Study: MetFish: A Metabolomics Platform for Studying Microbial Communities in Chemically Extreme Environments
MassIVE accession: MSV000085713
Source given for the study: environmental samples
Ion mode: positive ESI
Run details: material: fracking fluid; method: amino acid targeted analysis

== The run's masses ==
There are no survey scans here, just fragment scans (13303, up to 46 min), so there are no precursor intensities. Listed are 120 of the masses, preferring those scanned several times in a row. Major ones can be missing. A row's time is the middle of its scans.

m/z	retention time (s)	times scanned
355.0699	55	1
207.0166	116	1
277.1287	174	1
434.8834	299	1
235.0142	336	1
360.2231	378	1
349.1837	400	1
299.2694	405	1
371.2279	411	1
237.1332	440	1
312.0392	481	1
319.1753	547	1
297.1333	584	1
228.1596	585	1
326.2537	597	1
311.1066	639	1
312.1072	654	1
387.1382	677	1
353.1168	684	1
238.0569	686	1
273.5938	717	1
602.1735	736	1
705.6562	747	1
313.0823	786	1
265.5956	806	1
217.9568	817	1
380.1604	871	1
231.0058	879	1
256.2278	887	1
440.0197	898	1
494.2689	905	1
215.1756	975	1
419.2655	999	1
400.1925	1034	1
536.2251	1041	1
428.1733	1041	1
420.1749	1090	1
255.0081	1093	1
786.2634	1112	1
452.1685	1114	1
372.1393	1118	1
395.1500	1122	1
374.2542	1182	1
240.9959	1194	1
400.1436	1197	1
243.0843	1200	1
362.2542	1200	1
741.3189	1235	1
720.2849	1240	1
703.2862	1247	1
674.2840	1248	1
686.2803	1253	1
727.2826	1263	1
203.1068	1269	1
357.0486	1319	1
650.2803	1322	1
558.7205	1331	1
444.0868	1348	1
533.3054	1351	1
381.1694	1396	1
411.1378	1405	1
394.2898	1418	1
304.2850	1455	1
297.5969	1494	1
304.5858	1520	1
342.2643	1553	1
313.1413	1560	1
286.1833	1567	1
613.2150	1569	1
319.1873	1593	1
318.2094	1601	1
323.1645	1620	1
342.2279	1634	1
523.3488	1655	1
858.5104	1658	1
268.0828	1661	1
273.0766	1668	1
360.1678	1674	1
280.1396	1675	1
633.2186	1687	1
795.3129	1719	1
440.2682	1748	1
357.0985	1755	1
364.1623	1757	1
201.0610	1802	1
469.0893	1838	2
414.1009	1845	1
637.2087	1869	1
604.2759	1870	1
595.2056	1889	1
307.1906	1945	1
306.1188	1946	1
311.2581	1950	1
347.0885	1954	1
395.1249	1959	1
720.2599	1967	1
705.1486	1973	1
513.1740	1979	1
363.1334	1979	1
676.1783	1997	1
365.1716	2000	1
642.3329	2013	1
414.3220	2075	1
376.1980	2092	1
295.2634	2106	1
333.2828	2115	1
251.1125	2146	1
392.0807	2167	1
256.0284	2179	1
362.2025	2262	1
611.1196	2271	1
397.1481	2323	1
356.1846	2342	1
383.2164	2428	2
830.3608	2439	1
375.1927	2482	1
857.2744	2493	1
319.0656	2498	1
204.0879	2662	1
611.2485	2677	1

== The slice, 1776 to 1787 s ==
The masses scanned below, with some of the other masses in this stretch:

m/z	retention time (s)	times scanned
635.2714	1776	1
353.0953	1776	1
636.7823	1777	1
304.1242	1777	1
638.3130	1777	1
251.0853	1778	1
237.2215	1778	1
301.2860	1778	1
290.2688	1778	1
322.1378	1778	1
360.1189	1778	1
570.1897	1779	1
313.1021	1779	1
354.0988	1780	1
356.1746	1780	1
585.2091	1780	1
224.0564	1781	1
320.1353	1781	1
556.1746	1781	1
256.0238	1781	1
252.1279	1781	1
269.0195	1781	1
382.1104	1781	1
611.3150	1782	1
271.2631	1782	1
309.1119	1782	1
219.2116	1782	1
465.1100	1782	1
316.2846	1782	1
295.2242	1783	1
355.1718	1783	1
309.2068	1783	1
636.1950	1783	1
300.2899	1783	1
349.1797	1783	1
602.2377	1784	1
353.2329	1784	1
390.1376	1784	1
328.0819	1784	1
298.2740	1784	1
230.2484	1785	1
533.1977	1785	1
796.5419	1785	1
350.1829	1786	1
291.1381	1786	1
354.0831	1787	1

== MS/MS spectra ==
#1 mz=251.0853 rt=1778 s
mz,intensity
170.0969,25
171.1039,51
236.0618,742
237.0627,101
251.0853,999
Dansylamide, CN(C)c1cccc2c(S(N)(=O)=O)cccc12 or a close isomer (C12H14N2O2S, [M+H]+).
Annotated peaks: 236.0618 = C11H12N2O2S+• | 251.0853 = C12H15N2O2S+ precursor
Ranked candidates for C12H14N2O2S [M+H]+: Dansylamide, CN(C)c1cccc2c(S(N)(=O)=O)cccc12, p=48% | not listed, p=52%

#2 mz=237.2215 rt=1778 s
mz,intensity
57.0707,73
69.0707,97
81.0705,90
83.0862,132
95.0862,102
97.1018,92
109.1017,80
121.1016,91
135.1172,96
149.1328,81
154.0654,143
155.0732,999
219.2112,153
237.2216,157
Ion formula C16H29O+; adduct and structure open. Much of the strong signal is not assigned to this ion.

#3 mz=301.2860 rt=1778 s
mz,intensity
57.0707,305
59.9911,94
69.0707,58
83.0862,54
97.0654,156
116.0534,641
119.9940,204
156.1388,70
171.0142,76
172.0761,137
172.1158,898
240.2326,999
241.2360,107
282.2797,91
C17H37N2O2+; most likely C17H36N2O2 as [M+H]+. No structure assigned.

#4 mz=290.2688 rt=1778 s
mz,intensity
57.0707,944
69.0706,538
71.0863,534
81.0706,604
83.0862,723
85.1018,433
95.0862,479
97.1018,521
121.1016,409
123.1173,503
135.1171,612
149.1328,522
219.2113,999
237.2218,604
Tentative composition C16H36NO3+.
Annotated peaks: 57.0707 = C4H9+ | 69.0706 = C5H9+ | 71.0863 = C5H11+ | 81.0706 = C6H9+ | 83.0862 = C6H11+ | 85.1018 = C6H13+ | 95.0862 = C7H11+ | 97.1018 = C7H13+ | 121.1016 = C9H13+ | 123.1173 = C9H15+ | 135.1171 = C10H15+ | 149.1328 = C11H17+ | 219.2113 = C16H27+ | 237.2218 = C16H29O+ loss of 2 H2O + NH3

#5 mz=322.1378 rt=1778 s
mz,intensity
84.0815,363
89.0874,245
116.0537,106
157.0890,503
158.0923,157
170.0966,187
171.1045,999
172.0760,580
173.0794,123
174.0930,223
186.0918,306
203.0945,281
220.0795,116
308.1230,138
Fragments with one fitting formula: 84.0815 C5H10N+. Commonly read as 84.0815 (lysine or pipecolate immonium), though other structures fit. Tentative formulas, best first: C16H21FN3OS+ 0.21.

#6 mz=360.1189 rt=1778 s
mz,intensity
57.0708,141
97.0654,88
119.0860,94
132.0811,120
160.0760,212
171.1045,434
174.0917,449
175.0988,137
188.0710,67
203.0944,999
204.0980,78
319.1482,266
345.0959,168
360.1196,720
Fragments with one fitting formula: 132.0811 C9H10N+, 119.0860 C9H11+, 97.0654 C6H9O+, 57.0708 C4H9+. Tentative formulas, best first: C15H20F2N3O3S+ 0.46; C17H18N3O6+ 0.16.

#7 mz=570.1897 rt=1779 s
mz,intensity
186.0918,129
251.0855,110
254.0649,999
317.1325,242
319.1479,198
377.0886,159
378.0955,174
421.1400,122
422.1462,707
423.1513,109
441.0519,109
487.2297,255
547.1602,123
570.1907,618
Not annotated.

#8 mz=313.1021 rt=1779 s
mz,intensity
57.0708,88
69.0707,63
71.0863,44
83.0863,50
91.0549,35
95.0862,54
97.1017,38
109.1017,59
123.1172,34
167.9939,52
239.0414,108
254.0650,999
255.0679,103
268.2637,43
Fragments with one fitting formula: 109.1017 C8H13+, 95.0862 C7H11+, 83.0863 C6H11+, 69.0707 C5H9+, 57.0708 C4H9+.

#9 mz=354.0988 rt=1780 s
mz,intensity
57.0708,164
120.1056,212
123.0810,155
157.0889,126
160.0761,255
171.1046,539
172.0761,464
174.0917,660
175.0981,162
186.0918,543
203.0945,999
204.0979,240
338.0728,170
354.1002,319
Fragments with one fitting formula: 123.0810 C8H11O+, 57.0708 C4H9+. Tentative formulas, best first: C19H16NO6+ 0.22.

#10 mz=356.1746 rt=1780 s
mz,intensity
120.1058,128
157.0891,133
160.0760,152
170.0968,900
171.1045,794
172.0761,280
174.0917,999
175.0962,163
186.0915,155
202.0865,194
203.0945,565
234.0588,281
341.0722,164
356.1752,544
Probably not a sample metabolite as such: calcium adduct ion, CaC17H29N2O2Na+.

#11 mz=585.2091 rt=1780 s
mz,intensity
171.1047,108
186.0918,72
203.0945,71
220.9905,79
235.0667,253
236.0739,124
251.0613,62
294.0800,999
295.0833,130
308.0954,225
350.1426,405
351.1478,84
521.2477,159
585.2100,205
C30H37N2O6S2+; most likely C30H36N2O6S2 as [M+H]+. No structure assigned.
Annotated peaks: 186.0918 = C12H12NO+ | 235.0667 = C12H13NO2S+• | 350.1426 = C18H24NO4S+ | 521.2477 = C30H37N2O4S+ loss of O2S | 585.2100 = C30H37N2O6S2+ precursor

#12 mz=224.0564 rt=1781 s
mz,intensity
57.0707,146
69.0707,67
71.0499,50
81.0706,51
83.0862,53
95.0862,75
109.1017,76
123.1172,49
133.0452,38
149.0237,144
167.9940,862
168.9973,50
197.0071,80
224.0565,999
C11H14NS2+; most likely C11H13NS2 as [M+H]+. No structure assigned.
Annotated peaks: 57.0707 = C4H9+ | 69.0707 = C5H9+ | 81.0706 = C6H9+ | 83.0862 = C6H11+ | 95.0862 = C7H11+ | 167.9940 = C7H6NS2+ loss of C4H8 | 224.0565 = C11H14NS2+ precursor
Ranked candidates for C11H13NS2 [M+H]+: Butylcaptax, CCCCSc1nc2ccccc2s1, p=14% | 2-tert-butylsulfanyl-1,3-benzothiazole, CC(C)(C)Sc1nc2ccccc2s1, p=7% | 2-(2-methylpropylsulfanyl)-1,3-benzothiazole, CC(C)CSc1nc2ccccc2s1, p=6% | not listed, p=73%

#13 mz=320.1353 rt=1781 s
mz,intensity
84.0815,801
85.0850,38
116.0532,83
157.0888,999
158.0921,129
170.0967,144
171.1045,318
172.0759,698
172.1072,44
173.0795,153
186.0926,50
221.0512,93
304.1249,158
Fragments with one fitting formula: 84.0815 C5H10N+. Commonly read as 84.0815 (lysine or pipecolate immonium), though other structures fit. Tentative formulas, best first: C13H22NO8+ 0.26; C14H26NO3S2+ 0.09.

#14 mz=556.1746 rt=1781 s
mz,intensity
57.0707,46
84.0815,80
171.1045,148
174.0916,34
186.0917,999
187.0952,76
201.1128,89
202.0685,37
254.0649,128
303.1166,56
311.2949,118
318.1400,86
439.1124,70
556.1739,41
Fragments with one fitting formula: 84.0815 C5H10N+.

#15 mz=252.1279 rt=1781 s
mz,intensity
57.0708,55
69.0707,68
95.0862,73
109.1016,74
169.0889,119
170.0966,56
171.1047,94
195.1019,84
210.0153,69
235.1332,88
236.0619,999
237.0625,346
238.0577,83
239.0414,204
Fragments with one fitting formula: 109.1016 C8H13+, 95.0862 C7H11+, 69.0707 C5H9+, 57.0708 C4H9+.

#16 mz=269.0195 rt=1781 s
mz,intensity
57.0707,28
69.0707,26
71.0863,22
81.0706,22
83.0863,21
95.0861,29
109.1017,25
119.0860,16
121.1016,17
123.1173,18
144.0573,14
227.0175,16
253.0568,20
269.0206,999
Fragments with one fitting formula: 57.0707 C4H9+.

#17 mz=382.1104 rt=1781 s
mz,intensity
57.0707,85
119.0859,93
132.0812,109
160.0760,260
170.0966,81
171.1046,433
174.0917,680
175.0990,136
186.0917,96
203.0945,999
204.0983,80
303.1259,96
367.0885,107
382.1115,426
Fragments with one fitting formula: 132.0812 C9H10N+, 119.0859 C9H11+, 57.0707 C4H9+. Tentative formulas, best first: C21H20NO4S+ 0.10.

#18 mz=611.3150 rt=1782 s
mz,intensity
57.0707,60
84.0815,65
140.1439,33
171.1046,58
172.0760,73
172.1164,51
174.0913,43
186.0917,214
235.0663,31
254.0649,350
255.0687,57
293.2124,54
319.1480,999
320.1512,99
Fragments with one fitting formula: 84.0815 C5H10N+, 57.0707 C4H9+.

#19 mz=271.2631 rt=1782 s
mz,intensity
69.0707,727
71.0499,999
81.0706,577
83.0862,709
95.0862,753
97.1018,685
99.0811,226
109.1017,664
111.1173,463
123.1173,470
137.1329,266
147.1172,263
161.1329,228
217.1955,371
C17H35O2+; most likely C17H34O2 as [M+H]+. No structure assigned.
Annotated peaks: 69.0707 = C5H9+ | 71.0499 = C4H7O+ | 81.0706 = C6H9+ | 83.0862 = C6H11+ | 95.0862 = C7H11+ | 97.1018 = C7H13+ | 99.0811 = C6H11O+ | 109.1017 = C8H13+ | 111.1173 = C8H15+ | 123.1173 = C9H15+ | 137.1329 = C10H17+

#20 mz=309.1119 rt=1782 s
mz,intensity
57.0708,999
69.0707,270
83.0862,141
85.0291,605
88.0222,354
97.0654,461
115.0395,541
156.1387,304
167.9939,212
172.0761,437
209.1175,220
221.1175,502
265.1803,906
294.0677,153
Fragments with one fitting formula: 115.0395 C5H7O3+, 97.0654 C6H9O+, 85.0291 C4H5O2+, 83.0862 C6H11+, 69.0707 C5H9+, 57.0708 C4H9+.

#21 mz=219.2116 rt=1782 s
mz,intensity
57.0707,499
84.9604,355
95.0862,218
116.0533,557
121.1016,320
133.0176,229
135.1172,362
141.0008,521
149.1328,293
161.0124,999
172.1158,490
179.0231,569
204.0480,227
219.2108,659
Tentative composition C16H27+. Much of the strong signal is not assigned to this ion.

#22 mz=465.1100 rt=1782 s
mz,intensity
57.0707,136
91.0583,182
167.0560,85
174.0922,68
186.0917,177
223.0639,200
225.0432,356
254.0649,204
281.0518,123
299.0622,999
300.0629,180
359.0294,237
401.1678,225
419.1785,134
Fragments with one fitting formula: 57.0707 C4H9+.

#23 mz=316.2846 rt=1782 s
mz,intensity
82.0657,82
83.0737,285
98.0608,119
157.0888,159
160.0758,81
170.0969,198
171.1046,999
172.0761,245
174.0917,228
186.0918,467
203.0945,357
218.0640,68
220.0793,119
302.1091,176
Tentative composition C18H38NO3+. Another ion of the same compound would help confirm this.

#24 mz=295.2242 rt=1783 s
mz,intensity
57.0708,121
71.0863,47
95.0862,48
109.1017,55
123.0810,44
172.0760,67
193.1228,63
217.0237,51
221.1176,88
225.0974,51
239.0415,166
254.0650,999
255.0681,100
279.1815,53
Tentative composition C16H32NaO3+. Another ion of the same compound would help confirm this. Much of the strong signal is not assigned to this ion.

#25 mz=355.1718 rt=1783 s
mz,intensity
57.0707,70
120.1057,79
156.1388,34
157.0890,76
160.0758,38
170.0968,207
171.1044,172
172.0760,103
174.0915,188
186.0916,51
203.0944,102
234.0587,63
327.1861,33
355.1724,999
Fragments with one fitting formula: 57.0707 C4H9+. Tentative formulas, best first: C13H27N2O9+ 0.25.

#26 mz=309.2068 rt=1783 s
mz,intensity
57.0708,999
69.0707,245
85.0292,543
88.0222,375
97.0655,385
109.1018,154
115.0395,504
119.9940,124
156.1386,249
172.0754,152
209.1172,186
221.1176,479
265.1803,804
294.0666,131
Tentative composition C18H29O4+.
Annotated peaks: 57.0708 = C4H9+ | 69.0707 = C5H9+ | 85.0292 = C4H5O2+ | 97.0655 = C6H9O+ | 109.1018 = C8H13+ | 115.0395 = C5H7O3+ | 221.1176 = C13H17O3+ loss of C5H12O | 265.1803 = C16H25O3+ loss of C2H4O

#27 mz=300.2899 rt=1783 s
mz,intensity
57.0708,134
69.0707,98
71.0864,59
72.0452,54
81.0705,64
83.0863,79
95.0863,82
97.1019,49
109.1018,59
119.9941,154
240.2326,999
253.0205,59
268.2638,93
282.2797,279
Ion formula C18H38NO2+; adduct and structure open.
Annotated peaks: 57.0708 = C4H9+ | 69.0707 = C5H9+ | 71.0864 = C5H11+ | 72.0452 = C3H6NO+ | 81.0705 = C6H9+ | 83.0863 = C6H11+ | 95.0863 = C7H11+ | 97.1019 = C7H13+ | 109.1018 = C8H13+ | 240.2326 = C15H30NO+ loss of C3H8O | 268.2638 = C17H34NO+ loss of CH4O | 282.2797 = C18H36NO+ loss of H2O

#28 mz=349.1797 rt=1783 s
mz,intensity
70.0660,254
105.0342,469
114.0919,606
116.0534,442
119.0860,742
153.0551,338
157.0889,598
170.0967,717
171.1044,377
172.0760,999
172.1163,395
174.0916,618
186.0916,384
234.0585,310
Fragments with one fitting formula: 119.0860 C9H11+, 114.0919 C6H12NO+, 70.0660 C4H8N+. Commonly read as 70.0660 (proline immonium), though other structures fit. Tentative formulas, best first: C15H29N2O5S+ 0.39.

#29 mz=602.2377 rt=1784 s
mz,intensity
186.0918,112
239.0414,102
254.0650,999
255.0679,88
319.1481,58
Tentative formulas, best first: C32H37NNaO9+ 0.09.

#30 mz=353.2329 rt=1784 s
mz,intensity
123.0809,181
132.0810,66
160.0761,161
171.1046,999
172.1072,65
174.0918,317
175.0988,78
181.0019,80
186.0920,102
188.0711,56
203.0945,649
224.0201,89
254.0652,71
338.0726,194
Tentative composition C20H33O5+. This spectrum alone may not be enough to confirm it. Much of the strong signal is not assigned to this ion.

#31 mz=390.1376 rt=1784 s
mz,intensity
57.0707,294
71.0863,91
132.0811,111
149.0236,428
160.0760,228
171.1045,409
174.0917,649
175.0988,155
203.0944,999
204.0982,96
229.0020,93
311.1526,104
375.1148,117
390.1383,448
Tentative formulas, best first: C20H24NO5S+ 0.62. If C20H24NO5S+: fragments: 160.0760 C10H10NO+, 149.0236 C8H5O3+, 132.0811 C9H10N+, 71.0863 C5H11+, 57.0707 C4H9+.

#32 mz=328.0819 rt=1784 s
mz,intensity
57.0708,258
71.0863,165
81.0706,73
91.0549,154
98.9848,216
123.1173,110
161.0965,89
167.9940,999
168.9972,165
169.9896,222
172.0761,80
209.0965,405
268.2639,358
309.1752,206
Fragments with one fitting formula: 123.1173 C9H15+, 91.0549 C7H7+, 81.0706 C6H9+, 71.0863 C5H11+, 57.0708 C4H9+. Commonly read as 91.0549 (benzyl or tropylium), though other structures fit.

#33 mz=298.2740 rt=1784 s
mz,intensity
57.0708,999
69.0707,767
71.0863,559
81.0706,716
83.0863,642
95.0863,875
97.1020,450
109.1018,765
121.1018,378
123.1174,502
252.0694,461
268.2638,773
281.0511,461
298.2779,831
Precursor loses CH2O to 268.2638. Fragments with one fitting formula: 123.1174 C9H15+, 109.1018 C8H13+, 97.1020 C7H13+, 95.0863 C7H11+, 83.0863 C6H11+, 81.0706 C6H9+, 71.0863 C5H11+, 69.0707 C5H9+, 57.0708 C4H9+.

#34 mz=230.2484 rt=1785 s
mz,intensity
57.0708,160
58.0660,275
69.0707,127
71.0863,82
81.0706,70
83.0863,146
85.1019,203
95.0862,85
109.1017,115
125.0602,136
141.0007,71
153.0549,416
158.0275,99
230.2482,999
Tentative composition C14H32NO+.
Annotated peaks: 57.0708 = C4H9+ | 58.0660 = C3H8N+ | 69.0707 = C5H9+ | 71.0863 = C5H11+ | 81.0706 = C6H9+ | 83.0863 = C6H11+ | 85.1019 = C6H13+ | 95.0862 = C7H11+ | 109.1017 = C8H13+ | 230.2482 = C14H32NO+ precursor

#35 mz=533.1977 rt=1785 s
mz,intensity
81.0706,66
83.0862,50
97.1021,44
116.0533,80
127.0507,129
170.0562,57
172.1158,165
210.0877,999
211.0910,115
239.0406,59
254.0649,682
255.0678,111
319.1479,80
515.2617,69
Fragments with one fitting formula: 170.0562 C6H8N3O3+, 127.0507 C5H7N2O2+, 81.0706 C6H9+.

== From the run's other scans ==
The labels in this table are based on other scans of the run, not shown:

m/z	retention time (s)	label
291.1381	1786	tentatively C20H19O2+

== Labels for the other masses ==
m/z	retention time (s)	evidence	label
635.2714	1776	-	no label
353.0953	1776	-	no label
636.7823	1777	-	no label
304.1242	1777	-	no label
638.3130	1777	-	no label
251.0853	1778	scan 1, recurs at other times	Dansylamide or an isomer, C12H14N2O2S [M+H]+ (perhaps background, or a peak's tail)
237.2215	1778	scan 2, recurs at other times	probably C16H29O+ (the spectrum may be mixed) (perhaps background, or a peak's tail)
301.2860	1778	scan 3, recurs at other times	probably C17H36N2O2 [M+H]+ (perhaps background, or a peak's tail)
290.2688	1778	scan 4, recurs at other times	tentatively C16H36NO3+ (perhaps background, or a peak's tail)
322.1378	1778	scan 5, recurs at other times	no label (perhaps background, or a peak's tail)
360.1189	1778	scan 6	no label
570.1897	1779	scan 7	no label
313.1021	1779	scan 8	no label
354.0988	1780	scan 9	no label
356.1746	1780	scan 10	probably a calcium adduct ion
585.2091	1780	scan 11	probably C30H36N2O6S2 [M+H]+
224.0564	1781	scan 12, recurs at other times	probably C11H13NS2 [M+H]+ (perhaps background, or a peak's tail)
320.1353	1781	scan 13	no label
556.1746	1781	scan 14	no label
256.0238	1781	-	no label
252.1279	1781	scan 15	no label
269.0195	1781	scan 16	no label
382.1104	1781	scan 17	no label
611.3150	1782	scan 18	no label
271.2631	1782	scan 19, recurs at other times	probably C17H34O2 [M+H]+ (perhaps background, or a peak's tail)
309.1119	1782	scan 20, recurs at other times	no label (perhaps background, or a peak's tail)
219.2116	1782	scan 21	tentatively C16H27+ (the spectrum may be mixed)
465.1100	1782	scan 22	no label
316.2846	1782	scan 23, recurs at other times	tentatively C18H38NO3+ (perhaps background, or a peak's tail)
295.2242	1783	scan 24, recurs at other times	tentatively C16H32NaO3+ (the spectrum may be mixed) (perhaps background, or a peak's tail)
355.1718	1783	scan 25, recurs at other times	no label (perhaps background, or a peak's tail)
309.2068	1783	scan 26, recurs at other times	tentatively C18H29O4+ (perhaps background, or a peak's tail)
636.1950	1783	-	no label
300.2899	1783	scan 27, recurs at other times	C18H38NO2+ (perhaps background, or a peak's tail)
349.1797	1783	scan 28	no label
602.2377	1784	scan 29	no label
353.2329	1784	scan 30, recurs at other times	tentatively C20H33O5+ (the spectrum may be mixed) (perhaps background, or a peak's tail)
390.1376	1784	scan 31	no label
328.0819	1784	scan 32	no label
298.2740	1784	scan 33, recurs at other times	no label (perhaps background, or a peak's tail)
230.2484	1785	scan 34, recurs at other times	tentatively C14H32NO+ (perhaps background, or a peak's tail)
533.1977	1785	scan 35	no label
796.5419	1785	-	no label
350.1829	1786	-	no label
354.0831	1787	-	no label